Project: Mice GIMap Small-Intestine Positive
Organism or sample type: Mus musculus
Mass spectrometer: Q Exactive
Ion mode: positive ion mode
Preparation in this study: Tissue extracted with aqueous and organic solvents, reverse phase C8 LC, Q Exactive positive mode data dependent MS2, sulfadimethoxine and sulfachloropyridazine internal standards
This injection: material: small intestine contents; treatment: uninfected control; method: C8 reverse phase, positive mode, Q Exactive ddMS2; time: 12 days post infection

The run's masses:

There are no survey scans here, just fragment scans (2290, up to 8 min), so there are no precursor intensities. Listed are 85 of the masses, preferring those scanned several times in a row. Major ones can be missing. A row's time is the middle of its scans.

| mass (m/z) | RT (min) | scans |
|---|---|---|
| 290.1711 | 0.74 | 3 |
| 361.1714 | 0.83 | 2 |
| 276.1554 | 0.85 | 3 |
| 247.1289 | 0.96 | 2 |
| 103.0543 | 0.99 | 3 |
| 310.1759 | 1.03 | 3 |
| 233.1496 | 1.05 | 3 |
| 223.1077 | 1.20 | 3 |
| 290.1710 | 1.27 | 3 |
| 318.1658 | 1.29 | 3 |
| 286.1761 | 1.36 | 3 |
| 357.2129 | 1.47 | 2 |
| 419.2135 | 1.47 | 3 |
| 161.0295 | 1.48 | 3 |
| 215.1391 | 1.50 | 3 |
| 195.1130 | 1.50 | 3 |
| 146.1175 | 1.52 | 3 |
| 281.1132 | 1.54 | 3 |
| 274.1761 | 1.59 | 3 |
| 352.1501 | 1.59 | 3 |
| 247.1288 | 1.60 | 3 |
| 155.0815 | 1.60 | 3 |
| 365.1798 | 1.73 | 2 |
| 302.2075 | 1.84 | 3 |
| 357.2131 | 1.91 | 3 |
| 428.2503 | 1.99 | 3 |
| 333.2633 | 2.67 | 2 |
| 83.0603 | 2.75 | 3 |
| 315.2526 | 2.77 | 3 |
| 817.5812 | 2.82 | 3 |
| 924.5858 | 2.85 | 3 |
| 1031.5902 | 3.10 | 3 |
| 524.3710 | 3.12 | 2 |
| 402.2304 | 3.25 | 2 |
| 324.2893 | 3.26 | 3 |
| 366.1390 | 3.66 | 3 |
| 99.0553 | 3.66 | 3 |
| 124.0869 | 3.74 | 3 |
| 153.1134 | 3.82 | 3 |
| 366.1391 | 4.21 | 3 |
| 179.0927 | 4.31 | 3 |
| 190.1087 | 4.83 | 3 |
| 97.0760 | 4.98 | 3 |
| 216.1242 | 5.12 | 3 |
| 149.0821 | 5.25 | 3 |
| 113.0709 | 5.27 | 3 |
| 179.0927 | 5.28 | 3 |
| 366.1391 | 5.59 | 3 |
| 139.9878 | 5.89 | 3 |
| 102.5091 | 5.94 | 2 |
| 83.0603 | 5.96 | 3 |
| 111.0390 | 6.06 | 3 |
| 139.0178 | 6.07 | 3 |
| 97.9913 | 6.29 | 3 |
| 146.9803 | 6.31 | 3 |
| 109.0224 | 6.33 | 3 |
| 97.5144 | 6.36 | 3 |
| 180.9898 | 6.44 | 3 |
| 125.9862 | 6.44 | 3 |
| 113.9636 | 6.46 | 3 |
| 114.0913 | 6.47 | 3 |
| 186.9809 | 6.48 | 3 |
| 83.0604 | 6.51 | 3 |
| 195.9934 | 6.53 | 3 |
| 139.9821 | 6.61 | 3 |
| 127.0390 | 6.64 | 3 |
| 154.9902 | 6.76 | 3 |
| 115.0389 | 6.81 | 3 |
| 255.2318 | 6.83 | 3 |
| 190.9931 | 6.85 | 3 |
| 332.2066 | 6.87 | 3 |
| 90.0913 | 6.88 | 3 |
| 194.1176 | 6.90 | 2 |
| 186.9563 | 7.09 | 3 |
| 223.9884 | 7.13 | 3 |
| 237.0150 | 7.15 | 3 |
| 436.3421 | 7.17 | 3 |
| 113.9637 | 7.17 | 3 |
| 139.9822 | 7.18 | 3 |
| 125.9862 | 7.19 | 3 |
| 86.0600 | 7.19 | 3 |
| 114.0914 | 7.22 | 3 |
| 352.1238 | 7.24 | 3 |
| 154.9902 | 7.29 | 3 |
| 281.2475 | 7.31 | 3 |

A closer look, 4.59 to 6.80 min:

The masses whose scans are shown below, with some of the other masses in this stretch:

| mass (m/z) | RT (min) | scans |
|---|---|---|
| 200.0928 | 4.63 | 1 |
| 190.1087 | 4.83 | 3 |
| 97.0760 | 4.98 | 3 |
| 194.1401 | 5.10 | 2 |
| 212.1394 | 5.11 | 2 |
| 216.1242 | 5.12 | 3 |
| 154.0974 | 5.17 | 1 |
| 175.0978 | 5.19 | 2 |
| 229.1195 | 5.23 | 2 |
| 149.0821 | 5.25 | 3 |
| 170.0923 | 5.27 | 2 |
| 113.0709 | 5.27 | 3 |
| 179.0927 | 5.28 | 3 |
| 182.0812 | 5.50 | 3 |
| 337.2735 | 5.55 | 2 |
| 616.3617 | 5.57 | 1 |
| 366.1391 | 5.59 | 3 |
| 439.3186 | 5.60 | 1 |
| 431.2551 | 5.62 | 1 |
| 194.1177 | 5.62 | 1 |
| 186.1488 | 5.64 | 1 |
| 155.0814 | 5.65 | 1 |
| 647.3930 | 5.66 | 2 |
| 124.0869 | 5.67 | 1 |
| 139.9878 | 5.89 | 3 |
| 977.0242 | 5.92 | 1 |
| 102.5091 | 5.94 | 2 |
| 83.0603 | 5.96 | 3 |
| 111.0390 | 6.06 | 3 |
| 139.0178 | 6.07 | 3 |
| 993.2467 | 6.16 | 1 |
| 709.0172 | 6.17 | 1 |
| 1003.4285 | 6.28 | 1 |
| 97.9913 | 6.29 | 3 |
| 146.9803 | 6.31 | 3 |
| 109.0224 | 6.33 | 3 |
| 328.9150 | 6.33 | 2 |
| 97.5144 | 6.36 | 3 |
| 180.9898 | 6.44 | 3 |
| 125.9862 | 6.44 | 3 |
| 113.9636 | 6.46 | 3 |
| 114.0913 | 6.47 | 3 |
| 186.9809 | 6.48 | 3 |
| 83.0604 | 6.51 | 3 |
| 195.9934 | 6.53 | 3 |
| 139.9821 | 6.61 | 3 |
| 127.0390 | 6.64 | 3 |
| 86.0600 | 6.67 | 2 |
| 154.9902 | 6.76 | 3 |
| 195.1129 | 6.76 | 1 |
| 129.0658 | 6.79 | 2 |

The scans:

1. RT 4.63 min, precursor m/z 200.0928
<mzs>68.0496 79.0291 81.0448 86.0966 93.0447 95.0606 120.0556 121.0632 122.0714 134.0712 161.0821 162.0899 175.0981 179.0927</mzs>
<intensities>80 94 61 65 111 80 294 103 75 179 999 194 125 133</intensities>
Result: Tentative composition C10H10N5+. This ion alone may not settle the call.
Assigned peaks: m/z 161.0821 C8H9N4+; m/z 134.0712 C7H8N3+; m/z 122.0714 C6H8N3+; m/z 121.0632 C6H7N3+•; m/z 120.0556 C6H6N3+; m/z 95.0606 C5H7N2+; m/z 93.0447 C5H5N2+; m/z 81.0448 C4H5N2+; m/z 79.0291 C4H3N2+; m/z 68.0496 C4H6N+

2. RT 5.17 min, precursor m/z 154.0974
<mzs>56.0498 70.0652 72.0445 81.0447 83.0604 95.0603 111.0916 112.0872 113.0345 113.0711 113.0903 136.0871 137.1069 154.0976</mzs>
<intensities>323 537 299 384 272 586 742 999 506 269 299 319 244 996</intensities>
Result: Composition C7H12N3O+; not identified further.
Assigned peaks: m/z 154.0976 C7H12N3O+ (precursor); m/z 136.0871 C7H10N3+; m/z 113.0711 C5H9N2O+; m/z 112.0872 C5H10N3+; m/z 111.0916 C6H11N2+; m/z 95.0603 C5H7N2+; m/z 83.0604 C4H7N2+; m/z 81.0447 C4H5N2+; m/z 72.0445 C3H6NO+; m/z 70.0652 C4H8N+; m/z 56.0498 C3H6N+

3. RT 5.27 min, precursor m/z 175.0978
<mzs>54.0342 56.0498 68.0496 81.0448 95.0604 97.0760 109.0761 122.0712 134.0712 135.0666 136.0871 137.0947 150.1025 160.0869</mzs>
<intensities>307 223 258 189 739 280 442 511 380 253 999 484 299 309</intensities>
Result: Composition C9H11N4+; not identified further. A better scan would help confirm this.
Assigned peaks: m/z 136.0871 C7H10N3+; m/z 135.0666 C6H7N4+; m/z 134.0712 C7H8N3+; m/z 122.0712 C6H8N3+; m/z 109.0761 C6H9N2+; m/z 97.0760 C5H9N2+; m/z 95.0604 C5H7N2+; m/z 81.0448 C4H5N2+; m/z 68.0496 C4H6N+; m/z 56.0498 C3H6N+; m/z 54.0342 C3H4N+

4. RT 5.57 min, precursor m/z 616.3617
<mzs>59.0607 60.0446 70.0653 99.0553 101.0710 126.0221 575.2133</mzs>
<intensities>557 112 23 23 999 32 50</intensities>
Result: Low-mass fragments fit 101.0710 C4H9N2O+, 60.0446 C2H6NO+, 59.0607 C2H7N2+. No confident formula. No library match.

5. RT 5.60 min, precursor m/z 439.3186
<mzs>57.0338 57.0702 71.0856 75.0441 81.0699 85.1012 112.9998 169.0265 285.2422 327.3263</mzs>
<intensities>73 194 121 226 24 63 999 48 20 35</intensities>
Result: Tentatively mLPA(O-18:0), CCCCCCCCCCCCCCCCCCOCC(O)COP(=O)(O)OC or a related isomer (C22H47O6P, [M+H]+). Likely class: Glycerophospholipids.
Assigned peaks: m/z 169.0265 C4H10O5P+; m/z 112.9998 CH6O4P+; m/z 85.1012 C6H13+; m/z 75.0441 C3H7O2+; m/z 71.0856 C5H11+; m/z 57.0702 C4H9+; m/z 57.0338 C3H5O+

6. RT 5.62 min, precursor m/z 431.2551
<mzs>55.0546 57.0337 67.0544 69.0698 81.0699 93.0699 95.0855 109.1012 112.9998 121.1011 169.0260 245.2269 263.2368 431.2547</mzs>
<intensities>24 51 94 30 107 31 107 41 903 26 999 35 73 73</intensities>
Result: Tentative composition C22H40O6P+. This ion alone may not settle the call.
Assigned peaks: m/z 431.2547 C22H40O6P+ (precursor); m/z 263.2368 C18H31O+; m/z 169.0260 C4H10O5P+; m/z 112.9998 CH6O4P+; m/z 109.1012 C8H13+; m/z 95.0855 C7H11+; m/z 81.0699 C6H9+; m/z 67.0544 C5H7+; m/z 57.0337 C3H5O+

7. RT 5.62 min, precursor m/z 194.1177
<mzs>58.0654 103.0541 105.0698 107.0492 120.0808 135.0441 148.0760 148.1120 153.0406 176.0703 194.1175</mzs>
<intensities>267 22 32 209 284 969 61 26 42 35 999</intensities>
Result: Tentatively (4-carboxyphenyl)methyl-trimethylazanium, C[N+](C)(C)Cc1ccc(C(=O)O)cc1 or a related isomer (C11H16NO2, [M]+).
Assigned peaks: m/z 194.1175 C11H16NO2+ (precursor); m/z 148.0760 C9H10NO+; m/z 135.0441 C8H7O2+; m/z 120.0808 C8H10N+; m/z 107.0492 C7H7O+; m/z 58.0654 C3H8N+
Possible structures for C11H16NO2 [M]+ (probability): (4-carboxyphenyl)methyl-trimethylazanium, C[N+](C)(C)Cc1ccc(C(=O)O)cc1, p=34%; (3-carboxyphenyl)methyl-trimethylazanium, C[N+](C)(C)Cc1cccc(C(=O)O)c1, p=6%; something else, p=60%

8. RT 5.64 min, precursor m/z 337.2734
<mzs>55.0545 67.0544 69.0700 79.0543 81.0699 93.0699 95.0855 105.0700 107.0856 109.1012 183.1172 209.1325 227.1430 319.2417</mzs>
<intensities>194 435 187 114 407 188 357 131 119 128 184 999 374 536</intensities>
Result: Composition C21H37O3+; not identified further.
Assigned peaks: m/z 183.1172 C14H15+; m/z 109.1012 C8H13+; m/z 107.0856 C8H11+; m/z 105.0700 C8H9+; m/z 95.0855 C7H11+; m/z 93.0699 C7H9+; m/z 81.0699 C6H9+; m/z 79.0543 C6H7+; m/z 69.0700 C5H9+; m/z 67.0544 C5H7+; m/z 55.0545 C4H7+

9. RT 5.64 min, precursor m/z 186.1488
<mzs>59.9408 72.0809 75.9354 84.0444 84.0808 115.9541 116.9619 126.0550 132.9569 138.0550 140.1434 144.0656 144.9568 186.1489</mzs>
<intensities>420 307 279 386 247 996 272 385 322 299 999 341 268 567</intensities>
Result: Composition C10H20NO2+; not identified further. A better scan would help confirm this. Much of the strong signal is not assigned to this ion.

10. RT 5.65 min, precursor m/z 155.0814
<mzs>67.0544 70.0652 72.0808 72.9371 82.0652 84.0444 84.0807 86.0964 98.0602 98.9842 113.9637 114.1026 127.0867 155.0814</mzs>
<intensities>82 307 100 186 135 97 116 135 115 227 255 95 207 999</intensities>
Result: Ion C7H11N2O2+, likely [M+H]+ of C7H10N2O2; structure open.
Assigned peaks: m/z 155.0814 C7H11N2O2+ (precursor); m/z 127.0867 C6H11N2O+; m/z 98.0602 C5H8NO+; m/z 84.0807 C5H10N+; m/z 84.0444 C4H6NO+; m/z 82.0652 C5H8N+; m/z 72.0808 C4H10N+; m/z 70.0652 C4H8N+; m/z 67.0544 C5H7+
Possible structures for C7H10N2O2 [M+H]+ (probability): Cyclo-prolylglycine, O=C1NCC(=O)N2CCCC12, p=49%; 3-prop-2-enylpiperazine-2,5-dione, C=CCC1NC(=O)CNC1=O, p=3%; something else, p=48%

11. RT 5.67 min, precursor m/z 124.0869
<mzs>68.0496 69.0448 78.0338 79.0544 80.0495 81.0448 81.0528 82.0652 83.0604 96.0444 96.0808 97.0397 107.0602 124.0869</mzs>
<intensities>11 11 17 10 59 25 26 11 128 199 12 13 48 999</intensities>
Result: Composition C6H10N3+; not identified further.
Assigned peaks: m/z 124.0869 C6H10N3+ (precursor); m/z 107.0602 C6H7N2+; m/z 83.0604 C4H7N2+; m/z 82.0652 C5H8N+; m/z 81.0448 C4H5N2+; m/z 80.0495 C5H6N+; m/z 78.0338 C5H4N+; m/z 69.0448 C3H5N2+; m/z 68.0496 C4H6N+

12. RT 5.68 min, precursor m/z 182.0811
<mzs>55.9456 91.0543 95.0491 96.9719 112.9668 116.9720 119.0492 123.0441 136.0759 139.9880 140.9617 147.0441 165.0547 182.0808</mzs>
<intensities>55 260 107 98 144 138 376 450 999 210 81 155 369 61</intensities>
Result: [M+H]+ of C9H11NO3, probably Tyrosine, NC(Cc1ccc(O)cc1)C(=O)O.
Assigned peaks: m/z 182.0808 C9H12NO3+ (precursor); m/z 165.0547 C9H9O3+; m/z 147.0441 C9H7O2+; m/z 136.0759 C8H10NO+ tyrosine immonium; m/z 123.0441 C7H7O2+; m/z 119.0492 C8H7O+; m/z 95.0491 C6H7O+ (*c1ccc(O)cc1); m/z 91.0543 C7H7+ benzyl/tropylium
Possible structures for C9H11NO3 [M+H]+ (probability): Tyrosine, NC(Cc1ccc(O)cc1)C(=O)O, p=77%; something else, p=23%

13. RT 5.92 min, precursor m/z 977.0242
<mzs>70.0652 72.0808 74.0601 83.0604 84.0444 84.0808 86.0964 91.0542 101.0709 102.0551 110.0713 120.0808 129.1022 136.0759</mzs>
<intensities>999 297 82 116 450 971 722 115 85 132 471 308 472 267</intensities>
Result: Low-mass fragments fit 136.0759 C8H10NO+, 129.1022 C6H13N2O+, 120.0808 C8H10N+, 110.0713 C5H8N3+, 102.0551 C4H8NO2+, 101.0709 C4H9N2O+, 91.0542 C7H7+, 86.0964 C5H12N+, 84.0808 C5H10N+, 84.0444 C4H6NO+, 83.0604 C4H7N2+, 74.0601 C3H8NO+, 72.0808 C4H10N+, 70.0652 C4H8N+. Commonly read as 136.0759 (tyrosine immonium), 120.0808 (phenylalanine immonium), 110.0713 (histidine immonium), though other structures fit. No confident formula. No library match.

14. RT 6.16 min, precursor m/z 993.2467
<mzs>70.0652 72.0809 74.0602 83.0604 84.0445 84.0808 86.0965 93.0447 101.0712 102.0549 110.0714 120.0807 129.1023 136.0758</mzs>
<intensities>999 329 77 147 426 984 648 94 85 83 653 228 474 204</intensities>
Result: Low-mass fragments fit 136.0758 C8H10NO+, 129.1023 C6H13N2O+, 120.0807 C8H10N+, 110.0714 C5H8N3+, 102.0549 C4H8NO2+, 101.0712 C4H9N2O+, 93.0447 C5H5N2+, 86.0965 C5H12N+, 84.0808 C5H10N+, 84.0445 C4H6NO+, 83.0604 C4H7N2+, 74.0602 C3H8NO+, 72.0809 C4H10N+, 70.0652 C4H8N+. Commonly read as 136.0758 (tyrosine immonium), 120.0807 (phenylalanine immonium), 110.0714 (histidine immonium), though other structures fit. No confident formula. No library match.

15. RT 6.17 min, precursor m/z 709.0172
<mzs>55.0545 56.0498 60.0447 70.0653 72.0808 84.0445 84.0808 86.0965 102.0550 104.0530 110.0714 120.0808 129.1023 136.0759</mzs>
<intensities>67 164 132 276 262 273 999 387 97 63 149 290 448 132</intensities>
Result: Low-mass fragments fit 136.0759 C8H10NO+, 129.1023 C6H13N2O+, 120.0808 C8H10N+, 110.0714 C5H8N3+, 102.0550 C4H8NO2+, 86.0965 C5H12N+, 84.0808 C5H10N+, 84.0445 C4H6NO+, 72.0808 C4H10N+, 70.0653 C4H8N+, 60.0447 C2H6NO+, 56.0498 C3H6N+, 55.0545 C4H7+. Commonly read as 120.0808 (phenylalanine immonium), 86.0965 (leucine or isoleucine immonium), 84.0808 (lysine or pipecolate immonium), though other structures fit. No confident formula. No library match.

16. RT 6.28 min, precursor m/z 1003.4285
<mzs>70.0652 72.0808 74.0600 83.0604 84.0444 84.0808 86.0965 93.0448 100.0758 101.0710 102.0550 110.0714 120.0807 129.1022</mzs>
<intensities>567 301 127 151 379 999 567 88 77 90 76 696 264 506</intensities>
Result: Low-mass fragments fit 129.1022 C6H13N2O+, 120.0807 C8H10N+, 110.0714 C5H8N3+, 102.0550 C4H8NO2+, 101.0710 C4H9N2O+, 100.0758 C5H10NO+, 93.0448 C5H5N2+, 86.0965 C5H12N+, 84.0808 C5H10N+, 84.0444 C4H6NO+, 83.0604 C4H7N2+, 74.0600 C3H8NO+, 72.0808 C4H10N+, 70.0652 C4H8N+. Commonly read as 120.0807 (phenylalanine immonium), 110.0714 (histidine immonium), 86.0965 (leucine or isoleucine immonium), though other structures fit. No confident formula. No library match.

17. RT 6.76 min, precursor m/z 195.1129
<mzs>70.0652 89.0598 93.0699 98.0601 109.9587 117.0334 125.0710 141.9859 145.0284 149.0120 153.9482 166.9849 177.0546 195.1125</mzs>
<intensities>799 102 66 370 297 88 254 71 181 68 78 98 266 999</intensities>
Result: Composition C10H15N2O2+; not identified further.
Assigned peaks: m/z 195.1125 C10H15N2O2+ (precursor); m/z 125.0710 C6H9N2O+; m/z 117.0334 C8H5O+; m/z 98.0601 C5H8NO+; m/z 93.0699 C7H9+; m/z 70.0652 C4H8N+
Possible structures for C10H14N2O2 [M+H]+ (probability): O=C1C2CCCN2C(=O)C2CCCN12, p=23%; something else, p=77%

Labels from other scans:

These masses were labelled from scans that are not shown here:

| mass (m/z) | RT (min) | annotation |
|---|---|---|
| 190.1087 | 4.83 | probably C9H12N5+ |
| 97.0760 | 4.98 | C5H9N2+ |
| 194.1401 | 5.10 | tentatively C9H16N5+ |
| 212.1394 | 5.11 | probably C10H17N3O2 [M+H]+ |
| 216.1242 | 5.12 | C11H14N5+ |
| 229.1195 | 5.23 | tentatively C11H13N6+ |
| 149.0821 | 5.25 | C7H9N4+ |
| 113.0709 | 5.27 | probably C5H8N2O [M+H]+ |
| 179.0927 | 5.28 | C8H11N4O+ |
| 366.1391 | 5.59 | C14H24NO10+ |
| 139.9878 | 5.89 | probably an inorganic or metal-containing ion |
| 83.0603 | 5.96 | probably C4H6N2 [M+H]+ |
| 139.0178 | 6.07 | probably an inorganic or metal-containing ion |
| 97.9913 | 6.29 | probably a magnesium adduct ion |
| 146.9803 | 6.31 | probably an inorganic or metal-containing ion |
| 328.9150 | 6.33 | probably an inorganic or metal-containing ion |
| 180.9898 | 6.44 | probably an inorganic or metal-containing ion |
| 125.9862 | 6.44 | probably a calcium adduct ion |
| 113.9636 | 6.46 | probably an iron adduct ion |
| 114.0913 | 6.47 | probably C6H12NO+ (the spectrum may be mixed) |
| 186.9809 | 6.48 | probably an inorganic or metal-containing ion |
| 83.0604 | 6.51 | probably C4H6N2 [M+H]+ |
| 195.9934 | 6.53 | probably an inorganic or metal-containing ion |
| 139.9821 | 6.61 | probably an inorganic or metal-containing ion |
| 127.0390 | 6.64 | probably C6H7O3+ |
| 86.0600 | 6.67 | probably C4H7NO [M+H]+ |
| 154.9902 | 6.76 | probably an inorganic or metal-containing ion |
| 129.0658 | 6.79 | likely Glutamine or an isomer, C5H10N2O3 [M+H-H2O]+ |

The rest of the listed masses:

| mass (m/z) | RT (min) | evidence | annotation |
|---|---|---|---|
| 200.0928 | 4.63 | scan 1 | tentatively C10H10N5+ |
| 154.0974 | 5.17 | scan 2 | C7H12N3O+ |
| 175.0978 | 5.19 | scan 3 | probably C9H11N4+ |
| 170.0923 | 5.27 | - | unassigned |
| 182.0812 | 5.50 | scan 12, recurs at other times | likely Tyrosine, C9H11NO3 [M+H]+ (perhaps background, or a peak's tail) |
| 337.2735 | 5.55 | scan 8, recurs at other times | C21H37O3+ (perhaps background, or a peak's tail) |
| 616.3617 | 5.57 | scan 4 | unassigned |
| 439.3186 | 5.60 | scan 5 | tentatively mLPA(O-18:0) or an isomer, C22H47O6P [M+H]+ |
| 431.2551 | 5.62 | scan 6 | tentatively C22H40O6P+ |
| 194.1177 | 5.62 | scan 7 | tentatively (4-carboxyphenyl)methyl-trimethylazanium or an isomer, C11H16NO2 [M]+, usually a lab contaminant |
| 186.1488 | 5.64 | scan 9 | probably C10H20NO2+ (the spectrum may be mixed) |
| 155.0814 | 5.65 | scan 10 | probably C7H10N2O2 [M+H]+ |
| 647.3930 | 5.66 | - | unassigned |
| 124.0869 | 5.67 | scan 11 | C6H10N3+ |
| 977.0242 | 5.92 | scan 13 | unassigned |
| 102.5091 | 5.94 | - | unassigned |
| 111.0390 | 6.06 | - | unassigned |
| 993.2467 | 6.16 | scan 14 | unassigned |
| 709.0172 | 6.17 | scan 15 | unassigned |
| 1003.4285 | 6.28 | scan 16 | unassigned |
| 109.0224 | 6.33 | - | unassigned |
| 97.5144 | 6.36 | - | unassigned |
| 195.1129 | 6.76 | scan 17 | C10H15N2O2+ |